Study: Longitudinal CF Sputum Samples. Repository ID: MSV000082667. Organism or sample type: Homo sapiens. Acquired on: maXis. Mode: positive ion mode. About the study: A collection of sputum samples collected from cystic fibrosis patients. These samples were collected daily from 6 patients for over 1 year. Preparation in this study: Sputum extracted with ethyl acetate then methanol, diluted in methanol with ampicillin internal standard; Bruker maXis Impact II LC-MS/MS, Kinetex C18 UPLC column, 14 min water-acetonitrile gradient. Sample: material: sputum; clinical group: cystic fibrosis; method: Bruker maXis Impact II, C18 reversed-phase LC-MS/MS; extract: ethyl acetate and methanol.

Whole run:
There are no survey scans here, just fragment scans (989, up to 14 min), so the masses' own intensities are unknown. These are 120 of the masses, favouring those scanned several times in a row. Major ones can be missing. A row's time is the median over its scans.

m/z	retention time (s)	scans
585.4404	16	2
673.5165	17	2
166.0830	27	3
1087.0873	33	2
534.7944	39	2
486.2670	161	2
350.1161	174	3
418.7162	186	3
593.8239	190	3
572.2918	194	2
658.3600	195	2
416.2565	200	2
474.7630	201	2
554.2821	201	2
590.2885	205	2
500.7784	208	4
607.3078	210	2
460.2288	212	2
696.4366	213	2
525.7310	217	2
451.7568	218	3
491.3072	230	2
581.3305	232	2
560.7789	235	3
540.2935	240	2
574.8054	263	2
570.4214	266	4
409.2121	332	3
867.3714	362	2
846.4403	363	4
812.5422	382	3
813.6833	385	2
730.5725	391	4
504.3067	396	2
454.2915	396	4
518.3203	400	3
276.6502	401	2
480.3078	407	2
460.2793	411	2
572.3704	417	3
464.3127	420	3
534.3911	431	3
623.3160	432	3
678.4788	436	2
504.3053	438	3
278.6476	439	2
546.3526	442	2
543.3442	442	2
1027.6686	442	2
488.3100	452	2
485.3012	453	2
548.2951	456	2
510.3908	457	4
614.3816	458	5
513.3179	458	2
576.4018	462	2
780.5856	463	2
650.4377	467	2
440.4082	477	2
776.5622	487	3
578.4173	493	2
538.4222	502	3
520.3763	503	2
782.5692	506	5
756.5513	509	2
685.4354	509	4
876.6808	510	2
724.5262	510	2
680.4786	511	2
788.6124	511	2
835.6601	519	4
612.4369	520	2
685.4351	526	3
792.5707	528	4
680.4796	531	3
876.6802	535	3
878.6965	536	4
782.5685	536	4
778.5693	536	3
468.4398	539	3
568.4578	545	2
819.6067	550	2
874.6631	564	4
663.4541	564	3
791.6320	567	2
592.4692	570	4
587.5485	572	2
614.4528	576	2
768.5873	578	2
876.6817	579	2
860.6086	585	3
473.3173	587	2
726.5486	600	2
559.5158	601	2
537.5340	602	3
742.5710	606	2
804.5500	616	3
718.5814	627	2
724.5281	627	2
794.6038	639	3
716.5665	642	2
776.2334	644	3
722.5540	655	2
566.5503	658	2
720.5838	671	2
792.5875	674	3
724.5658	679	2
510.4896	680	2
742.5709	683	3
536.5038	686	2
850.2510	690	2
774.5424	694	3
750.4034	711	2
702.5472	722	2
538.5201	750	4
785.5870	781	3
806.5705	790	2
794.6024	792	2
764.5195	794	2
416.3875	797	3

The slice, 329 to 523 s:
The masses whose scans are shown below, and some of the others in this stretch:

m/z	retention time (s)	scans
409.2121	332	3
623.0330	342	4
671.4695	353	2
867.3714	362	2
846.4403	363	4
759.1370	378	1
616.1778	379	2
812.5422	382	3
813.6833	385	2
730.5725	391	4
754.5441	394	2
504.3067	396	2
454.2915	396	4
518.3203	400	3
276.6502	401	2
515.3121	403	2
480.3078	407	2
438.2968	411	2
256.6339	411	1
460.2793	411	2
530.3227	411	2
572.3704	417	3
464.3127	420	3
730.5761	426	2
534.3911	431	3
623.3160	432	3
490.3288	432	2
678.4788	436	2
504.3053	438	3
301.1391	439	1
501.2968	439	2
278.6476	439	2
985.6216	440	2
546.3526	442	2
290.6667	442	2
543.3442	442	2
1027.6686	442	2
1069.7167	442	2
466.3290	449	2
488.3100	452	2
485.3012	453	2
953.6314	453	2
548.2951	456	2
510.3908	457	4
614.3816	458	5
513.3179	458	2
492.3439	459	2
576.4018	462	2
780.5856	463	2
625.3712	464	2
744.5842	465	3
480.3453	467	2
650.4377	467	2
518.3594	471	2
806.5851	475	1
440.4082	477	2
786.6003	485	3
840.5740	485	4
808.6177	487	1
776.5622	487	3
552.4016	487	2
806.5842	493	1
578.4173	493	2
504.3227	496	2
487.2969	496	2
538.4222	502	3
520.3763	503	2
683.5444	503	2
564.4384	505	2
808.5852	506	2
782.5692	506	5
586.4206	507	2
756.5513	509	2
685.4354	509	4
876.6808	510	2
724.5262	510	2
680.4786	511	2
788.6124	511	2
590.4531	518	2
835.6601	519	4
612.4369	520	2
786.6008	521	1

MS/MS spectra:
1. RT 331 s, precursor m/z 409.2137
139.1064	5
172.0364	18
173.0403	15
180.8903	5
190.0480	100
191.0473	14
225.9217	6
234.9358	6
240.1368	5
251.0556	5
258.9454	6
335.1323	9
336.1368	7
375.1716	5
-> Best ion formula, uncertain: C24H29N2O4+. A better scan would help confirm this.

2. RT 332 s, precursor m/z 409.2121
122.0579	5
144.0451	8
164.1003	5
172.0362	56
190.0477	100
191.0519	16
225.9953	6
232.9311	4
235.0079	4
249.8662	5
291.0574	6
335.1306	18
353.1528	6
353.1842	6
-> Best ion formula, uncertain: C24H29N2O4+. A better scan would help confirm this. Much of the strong signal is not assigned to this ion.

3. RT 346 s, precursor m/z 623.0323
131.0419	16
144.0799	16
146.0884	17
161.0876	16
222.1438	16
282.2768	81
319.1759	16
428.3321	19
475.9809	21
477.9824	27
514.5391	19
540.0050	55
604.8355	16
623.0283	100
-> Small ions: 144.0799 C10H10N+. Formula: undetermined. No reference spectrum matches.

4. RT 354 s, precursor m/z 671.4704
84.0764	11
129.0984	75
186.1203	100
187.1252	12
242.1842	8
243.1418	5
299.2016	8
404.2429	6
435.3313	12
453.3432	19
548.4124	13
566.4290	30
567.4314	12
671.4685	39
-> Ion C33H63N6O8+, likely [M+H]+ of C33H62N6O8; structure open.

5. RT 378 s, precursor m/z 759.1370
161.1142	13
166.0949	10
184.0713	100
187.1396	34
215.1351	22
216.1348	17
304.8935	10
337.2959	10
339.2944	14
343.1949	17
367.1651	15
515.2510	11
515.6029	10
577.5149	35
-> Formula: undetermined. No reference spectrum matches.

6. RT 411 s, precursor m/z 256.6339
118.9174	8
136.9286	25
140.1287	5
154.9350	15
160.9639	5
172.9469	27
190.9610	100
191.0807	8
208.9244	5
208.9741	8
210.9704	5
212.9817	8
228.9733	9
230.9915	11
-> Likely inorganic or metal-containing ion.

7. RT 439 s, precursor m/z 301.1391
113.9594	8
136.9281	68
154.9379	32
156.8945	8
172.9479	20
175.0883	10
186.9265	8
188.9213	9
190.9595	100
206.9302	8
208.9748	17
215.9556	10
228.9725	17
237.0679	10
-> Best ion formula, uncertain: C16H22NaO4+. Another ion of the same compound would help confirm this. Much of the strong signal is not assigned to this ion.

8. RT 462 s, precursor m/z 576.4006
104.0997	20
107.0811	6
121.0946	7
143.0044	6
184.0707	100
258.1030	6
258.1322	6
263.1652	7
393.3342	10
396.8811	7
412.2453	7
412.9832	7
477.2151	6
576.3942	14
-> Composition C30H59NO7P+; not identified further.

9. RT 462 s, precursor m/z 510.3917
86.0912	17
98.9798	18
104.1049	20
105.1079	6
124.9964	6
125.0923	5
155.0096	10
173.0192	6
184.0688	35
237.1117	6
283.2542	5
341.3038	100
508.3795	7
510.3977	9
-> Composition C26H57NO6P+; not identified further. A better scan would help confirm this.
Peaks: m/z 341.3038 C21H41O3+ | m/z 155.0096 C3H8O5P+

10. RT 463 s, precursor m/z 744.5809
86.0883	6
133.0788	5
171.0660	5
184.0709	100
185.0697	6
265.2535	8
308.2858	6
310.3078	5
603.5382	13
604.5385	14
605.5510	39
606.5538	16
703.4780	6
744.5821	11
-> Best ion formula, uncertain: C42H81NO7P+. What was isolated is the M+2 isotope of that ion.

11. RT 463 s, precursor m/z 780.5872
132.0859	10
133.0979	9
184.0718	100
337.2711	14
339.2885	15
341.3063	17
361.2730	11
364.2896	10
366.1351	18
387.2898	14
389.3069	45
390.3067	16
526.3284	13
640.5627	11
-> Best ion formula, uncertain: C45H83NO7P+.
Peaks: m/z 640.5627 C42H74NO3+ (C3H9O4P lost) | m/z 526.3284 C28H49NO6P+ | m/z 389.3069 C28H39N+• | m/z 387.2898 C25H39O3+ | m/z 361.2730 C23H37O3+ | m/z 341.3063 C24H39N+• | m/z 339.2885 C21H39O3+ | m/z 337.2711 C21H37O3+

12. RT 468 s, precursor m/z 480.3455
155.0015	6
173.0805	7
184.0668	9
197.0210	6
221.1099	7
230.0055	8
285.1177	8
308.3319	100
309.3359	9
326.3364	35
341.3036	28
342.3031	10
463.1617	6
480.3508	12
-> Composition C24H51NO6P+; not identified further. A better scan would help confirm this.
Peaks: m/z 341.3036 C21H41O3+ (C3H10NO3P lost) | m/z 308.3319 C21H42N+ (C3H9O6P lost) | m/z 197.0210 C5H10O6P+

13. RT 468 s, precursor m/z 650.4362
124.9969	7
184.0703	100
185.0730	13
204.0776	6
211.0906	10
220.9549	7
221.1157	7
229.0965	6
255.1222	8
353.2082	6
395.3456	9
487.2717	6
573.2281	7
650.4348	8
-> Best ion formula, uncertain: C33H65NO9P+.

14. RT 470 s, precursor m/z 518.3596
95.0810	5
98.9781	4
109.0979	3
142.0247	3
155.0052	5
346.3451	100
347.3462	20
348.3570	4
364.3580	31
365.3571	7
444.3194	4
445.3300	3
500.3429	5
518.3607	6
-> Tentatively the lipid LPE O-22:3 (C27H52NO6P, [M+H]+). A better scan would help confirm this.
Peaks: m/z 518.3607 C27H53NO6P+ precursor | m/z 364.3580 C24H46NO+ (C3H7O5P lost) | m/z 346.3451 C24H44N+ (C3H9O6P lost)

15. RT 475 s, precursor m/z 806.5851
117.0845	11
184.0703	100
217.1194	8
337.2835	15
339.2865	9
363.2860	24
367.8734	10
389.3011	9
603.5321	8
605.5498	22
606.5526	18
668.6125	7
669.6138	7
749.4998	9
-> Best ion formula, uncertain: C43H85NO10P+. A better scan would help confirm this.

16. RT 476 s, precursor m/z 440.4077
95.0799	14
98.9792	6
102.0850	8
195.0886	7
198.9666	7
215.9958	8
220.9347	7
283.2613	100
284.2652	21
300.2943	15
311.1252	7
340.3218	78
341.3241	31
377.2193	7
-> Best ion formula, uncertain: C27H54NO3+. A better scan would help confirm this.
Peaks: m/z 340.3218 C21H42NO2+ (C6H12O lost) | m/z 283.2613 C18H35O2+ (C9H19NO lost)

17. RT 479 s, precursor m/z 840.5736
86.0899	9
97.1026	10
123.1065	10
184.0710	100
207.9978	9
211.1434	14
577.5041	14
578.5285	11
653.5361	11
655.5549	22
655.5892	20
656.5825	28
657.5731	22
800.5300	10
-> Composition C46H83NO10P+; not identified further.

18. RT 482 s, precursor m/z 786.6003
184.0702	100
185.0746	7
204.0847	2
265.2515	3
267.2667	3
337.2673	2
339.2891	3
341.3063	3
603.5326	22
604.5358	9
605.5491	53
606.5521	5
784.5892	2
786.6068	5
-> Composition C44H85NO8P+; not identified further.

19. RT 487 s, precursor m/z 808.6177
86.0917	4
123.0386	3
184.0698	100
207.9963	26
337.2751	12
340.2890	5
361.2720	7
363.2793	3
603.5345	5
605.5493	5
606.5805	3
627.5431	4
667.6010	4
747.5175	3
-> Best ion formula, uncertain: C47H87NO7P+.

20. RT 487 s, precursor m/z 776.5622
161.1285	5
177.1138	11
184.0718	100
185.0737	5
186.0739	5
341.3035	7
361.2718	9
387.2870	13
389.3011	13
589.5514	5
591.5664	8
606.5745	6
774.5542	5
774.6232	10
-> Best ion formula, uncertain: C45H79NO7P+. A better scan would help confirm this.
Peaks: m/z 589.5514 C39H73O3+ (C6H6NO4P lost) | m/z 387.2870 C25H39O3+ | m/z 361.2718 C23H37O3+ | m/z 341.3035 C21H41O3+

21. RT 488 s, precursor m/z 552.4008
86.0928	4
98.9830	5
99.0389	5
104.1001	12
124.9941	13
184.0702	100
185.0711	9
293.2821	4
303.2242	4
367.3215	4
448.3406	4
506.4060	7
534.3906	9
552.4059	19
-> Composition C28H59NO7P+; not identified further.

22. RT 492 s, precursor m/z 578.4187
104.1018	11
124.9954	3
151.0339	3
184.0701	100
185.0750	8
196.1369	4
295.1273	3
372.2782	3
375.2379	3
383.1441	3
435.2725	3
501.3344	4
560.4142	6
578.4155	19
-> Composition C30H61NO7P+; not identified further.

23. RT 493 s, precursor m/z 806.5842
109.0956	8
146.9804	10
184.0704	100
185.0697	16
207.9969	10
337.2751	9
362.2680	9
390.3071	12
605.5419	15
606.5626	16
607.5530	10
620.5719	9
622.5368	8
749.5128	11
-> Best ion formula, uncertain: C43H85NO10P+. A better scan would help confirm this.

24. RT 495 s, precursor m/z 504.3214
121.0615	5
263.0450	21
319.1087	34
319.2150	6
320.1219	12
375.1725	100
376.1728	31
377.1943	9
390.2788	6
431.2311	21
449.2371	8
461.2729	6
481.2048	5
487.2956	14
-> Best ion formula, uncertain: C29H47NO4P+.
Ranked candidates for C29H43O4P [M+NH4]+: CC(C)(C)c1cc2c(c(C(C)(C)C)c1)OP(=O)(O)Oc1c(cc(C(C)(C)C)cc1C(C)(C)C)C2: 45% | other: 55%
Peaks: m/z 487.2956 C29H44O4P+ (NH3 lost) | m/z 390.2788 C27H36NO+ | m/z 375.1725 C21H28O4P+ (C8H19N lost) | m/z 319.1087 C17H20O4P+ (C12H27N lost) | m/z 263.0450 C13H12O4P+

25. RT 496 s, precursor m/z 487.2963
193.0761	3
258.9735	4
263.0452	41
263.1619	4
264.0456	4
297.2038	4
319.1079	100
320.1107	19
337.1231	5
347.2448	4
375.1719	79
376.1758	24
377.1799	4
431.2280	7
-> Best ion formula, uncertain: C29H44O4P+. A better scan would help confirm this.
Peaks: m/z 375.1719 C21H28O4P+ (C8H16 lost) | m/z 319.1079 C17H20O4P+ (C12H24 lost) | m/z 263.0452 C13H12O4P+

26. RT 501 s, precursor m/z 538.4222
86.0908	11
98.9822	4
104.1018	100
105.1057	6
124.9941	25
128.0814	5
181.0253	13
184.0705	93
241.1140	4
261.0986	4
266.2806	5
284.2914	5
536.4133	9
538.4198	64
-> Composition C28H61NO6P+; not identified further. Much of the strong signal is not assigned to this ion.

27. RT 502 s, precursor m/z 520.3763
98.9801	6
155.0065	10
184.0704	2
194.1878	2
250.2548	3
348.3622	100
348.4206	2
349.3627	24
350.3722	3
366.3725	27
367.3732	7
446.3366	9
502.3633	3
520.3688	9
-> Likely the lipid LPE O-22:2 (C27H54NO6P, [M+H]+).
Peaks: m/z 520.3688 C27H55NO6P+ precursor | m/z 446.3366 C24H49NO4P+ (C3H6O2 lost) | m/z 366.3725 C24H48NO+ (C3H7O5P lost) | m/z 348.3622 C24H46N+ (C3H9O6P lost)

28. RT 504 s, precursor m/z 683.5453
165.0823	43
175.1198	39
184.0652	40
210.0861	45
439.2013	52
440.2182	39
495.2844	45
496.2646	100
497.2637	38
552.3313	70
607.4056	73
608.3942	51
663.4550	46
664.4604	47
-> Best ion formula, uncertain: C38H76NaO8+. A better scan would help confirm this. Much of the strong signal is not assigned to this ion.

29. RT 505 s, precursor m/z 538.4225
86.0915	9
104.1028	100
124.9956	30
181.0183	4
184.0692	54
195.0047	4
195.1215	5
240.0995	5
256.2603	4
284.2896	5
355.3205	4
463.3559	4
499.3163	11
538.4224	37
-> Composition C28H61NO6P+; not identified further. A better scan would help confirm this. Much of the strong signal is not assigned to this ion.

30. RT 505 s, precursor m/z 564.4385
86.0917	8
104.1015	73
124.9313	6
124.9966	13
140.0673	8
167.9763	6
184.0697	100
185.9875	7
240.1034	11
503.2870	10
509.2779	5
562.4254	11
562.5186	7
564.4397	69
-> Best ion formula, uncertain: C30H63NO6P+. Much of the strong signal is not assigned to this ion.

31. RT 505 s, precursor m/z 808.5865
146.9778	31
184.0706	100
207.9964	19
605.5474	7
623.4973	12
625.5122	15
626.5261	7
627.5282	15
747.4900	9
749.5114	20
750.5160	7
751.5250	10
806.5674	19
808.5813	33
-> Best ion formula, uncertain: C44H84NNaO8P+. Class: Glycerophospholipids.
Peaks: m/z 808.5813 C44H84NNaO8P+ precursor | m/z 751.5250 C41H77NaO8P+ (C3H7N lost) | m/z 627.5282 C39H72NaO4+ (C5H12NO4P lost)

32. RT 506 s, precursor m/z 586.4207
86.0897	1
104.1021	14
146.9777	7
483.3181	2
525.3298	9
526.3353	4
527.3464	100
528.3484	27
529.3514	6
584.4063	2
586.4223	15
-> Likely the lipid LPC O-22:1 (C30H62NO6P, [M+Na]+).
Peaks: m/z 586.4223 C30H62NNaO6P+ precursor | m/z 527.3464 C27H53NaO6P+ (C3H9N lost)

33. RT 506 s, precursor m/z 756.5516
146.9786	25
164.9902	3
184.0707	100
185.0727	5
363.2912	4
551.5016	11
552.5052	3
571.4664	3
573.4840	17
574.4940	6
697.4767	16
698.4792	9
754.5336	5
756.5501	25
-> Best ion formula, uncertain: C42H79NO8P+.

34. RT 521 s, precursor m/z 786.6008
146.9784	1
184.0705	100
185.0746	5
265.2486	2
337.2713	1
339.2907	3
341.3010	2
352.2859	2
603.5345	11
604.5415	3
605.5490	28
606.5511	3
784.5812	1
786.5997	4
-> Composition C44H85NO8P+; not identified further. A better scan would help confirm this.

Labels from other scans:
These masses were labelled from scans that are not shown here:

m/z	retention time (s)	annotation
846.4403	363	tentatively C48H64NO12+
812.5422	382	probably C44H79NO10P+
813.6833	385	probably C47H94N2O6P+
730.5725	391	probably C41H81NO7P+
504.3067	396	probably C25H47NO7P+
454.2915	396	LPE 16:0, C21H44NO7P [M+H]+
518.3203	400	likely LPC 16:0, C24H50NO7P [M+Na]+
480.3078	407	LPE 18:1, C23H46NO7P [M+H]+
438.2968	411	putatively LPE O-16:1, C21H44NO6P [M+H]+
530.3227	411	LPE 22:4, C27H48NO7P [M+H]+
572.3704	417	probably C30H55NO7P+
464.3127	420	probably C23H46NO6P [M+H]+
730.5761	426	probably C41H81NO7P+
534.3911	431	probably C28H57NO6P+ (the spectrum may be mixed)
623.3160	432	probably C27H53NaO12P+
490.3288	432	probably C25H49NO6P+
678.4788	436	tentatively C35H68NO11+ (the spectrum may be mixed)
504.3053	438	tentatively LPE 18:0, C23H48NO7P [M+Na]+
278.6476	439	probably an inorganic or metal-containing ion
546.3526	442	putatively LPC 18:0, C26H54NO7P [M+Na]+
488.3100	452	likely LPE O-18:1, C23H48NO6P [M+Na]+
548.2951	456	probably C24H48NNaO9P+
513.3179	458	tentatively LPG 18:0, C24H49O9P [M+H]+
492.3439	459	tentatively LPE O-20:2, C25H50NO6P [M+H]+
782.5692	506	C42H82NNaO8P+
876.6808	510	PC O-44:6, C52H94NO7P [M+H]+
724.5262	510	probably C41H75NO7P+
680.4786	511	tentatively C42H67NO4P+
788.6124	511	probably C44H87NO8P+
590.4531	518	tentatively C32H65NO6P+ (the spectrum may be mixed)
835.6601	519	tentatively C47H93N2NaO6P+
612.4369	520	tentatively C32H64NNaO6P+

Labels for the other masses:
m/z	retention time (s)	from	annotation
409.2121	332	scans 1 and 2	tentatively C24H29N2O4+
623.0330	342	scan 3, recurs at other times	unknown (perhaps background, or a peak's tail)
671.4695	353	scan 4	probably C33H62N6O8 [M+H]+
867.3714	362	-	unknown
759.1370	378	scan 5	unknown
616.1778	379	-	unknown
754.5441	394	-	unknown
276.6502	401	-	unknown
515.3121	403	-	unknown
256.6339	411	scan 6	probably an inorganic or metal-containing ion
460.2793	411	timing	probably [M+Na]+ of the molecule that gives 438.2968 (putatively LPE O-16:1)
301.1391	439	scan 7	tentatively C16H22NaO4+ (the spectrum may be mixed)
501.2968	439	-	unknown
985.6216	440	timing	probably [2M+Na]+ of the molecule that gives 504.3053 (tentatively LPE 18:0)
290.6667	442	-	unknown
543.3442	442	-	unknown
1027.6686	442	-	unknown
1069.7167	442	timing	probably [2M+Na]+ of the molecule that gives 546.3526 (putatively LPC 18:0)
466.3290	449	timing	probably [M+H]+ of the molecule that gives 488.3100 (likely LPE O-18:1)
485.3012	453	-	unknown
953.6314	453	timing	probably [2M+Na]+ of the molecule that gives 488.3100 (likely LPE O-18:1)
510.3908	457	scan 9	probably C26H57NO6P+
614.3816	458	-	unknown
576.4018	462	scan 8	probably C30H59NO7P+
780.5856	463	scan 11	tentatively C45H83NO7P+
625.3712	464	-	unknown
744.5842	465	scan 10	perhaps an isotope peak of C42H81NO7P+
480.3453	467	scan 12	probably C24H51NO6P+
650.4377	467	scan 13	tentatively C33H65NO9P+
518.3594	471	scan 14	tentatively LPE O-22:3, C27H52NO6P [M+H]+
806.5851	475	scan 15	tentatively C43H85NO10P+
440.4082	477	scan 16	tentatively C27H54NO3+
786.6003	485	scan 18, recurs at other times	probably C44H85NO8P+ (perhaps background, or a peak's tail)
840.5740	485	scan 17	probably C46H83NO10P+
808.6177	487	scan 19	tentatively C47H87NO7P+
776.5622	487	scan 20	tentatively C45H79NO7P+
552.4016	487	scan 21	probably C28H59NO7P+
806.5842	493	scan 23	tentatively C43H85NO10P+
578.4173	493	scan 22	probably C30H61NO7P+
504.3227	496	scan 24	tentatively C29H47NO4P+
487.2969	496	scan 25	tentatively C29H44O4P+
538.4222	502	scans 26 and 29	probably C28H61NO6P+ (the spectrum may be mixed)
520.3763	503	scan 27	likely LPE O-22:2, C27H54NO6P [M+H]+
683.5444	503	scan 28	tentatively C38H76NaO8+ (the spectrum may be mixed)
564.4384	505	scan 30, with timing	probably [M+H]+ of the molecule that gives 586.4206 (likely LPC O-22:1)
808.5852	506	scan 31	tentatively C44H84NNaO8P+
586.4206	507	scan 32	likely LPC O-22:1, C30H62NO6P [M+Na]+
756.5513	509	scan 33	tentatively C42H79NO8P+
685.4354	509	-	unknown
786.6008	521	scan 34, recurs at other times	probably C44H85NO8P+ (perhaps background, or a peak's tail)

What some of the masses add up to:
- At 411 s, 2 masses probably come from one molecule, putatively LPE O-16:1 (C21H44NO6P): 438.2968 [M+H]+ and 460.2793 [M+Na]+.
- At 438 s, 2 masses probably come from one molecule, tentatively LPE 18:0 (C23H48NO7P): 504.3053 [M+Na]+ and 985.6216 [2M+Na]+.
- At 442 s, 2 masses probably come from one molecule, putatively LPC 18:0 (C26H54NO7P): 546.3526 [M+Na]+ and 1069.7167 [2M+Na]+.
- At 452 s, 3 masses probably come from one molecule, likely LPE O-18:1 (C23H48NO6P): 488.3100 [M+Na]+, 466.3290 [M+H]+ and 953.6314 [2M+Na]+.
- At 507 s, 2 masses probably come from one molecule, likely LPC O-22:1 (C30H62NO6P): 586.4206 [M+Na]+ and 564.4384 [M+H]+.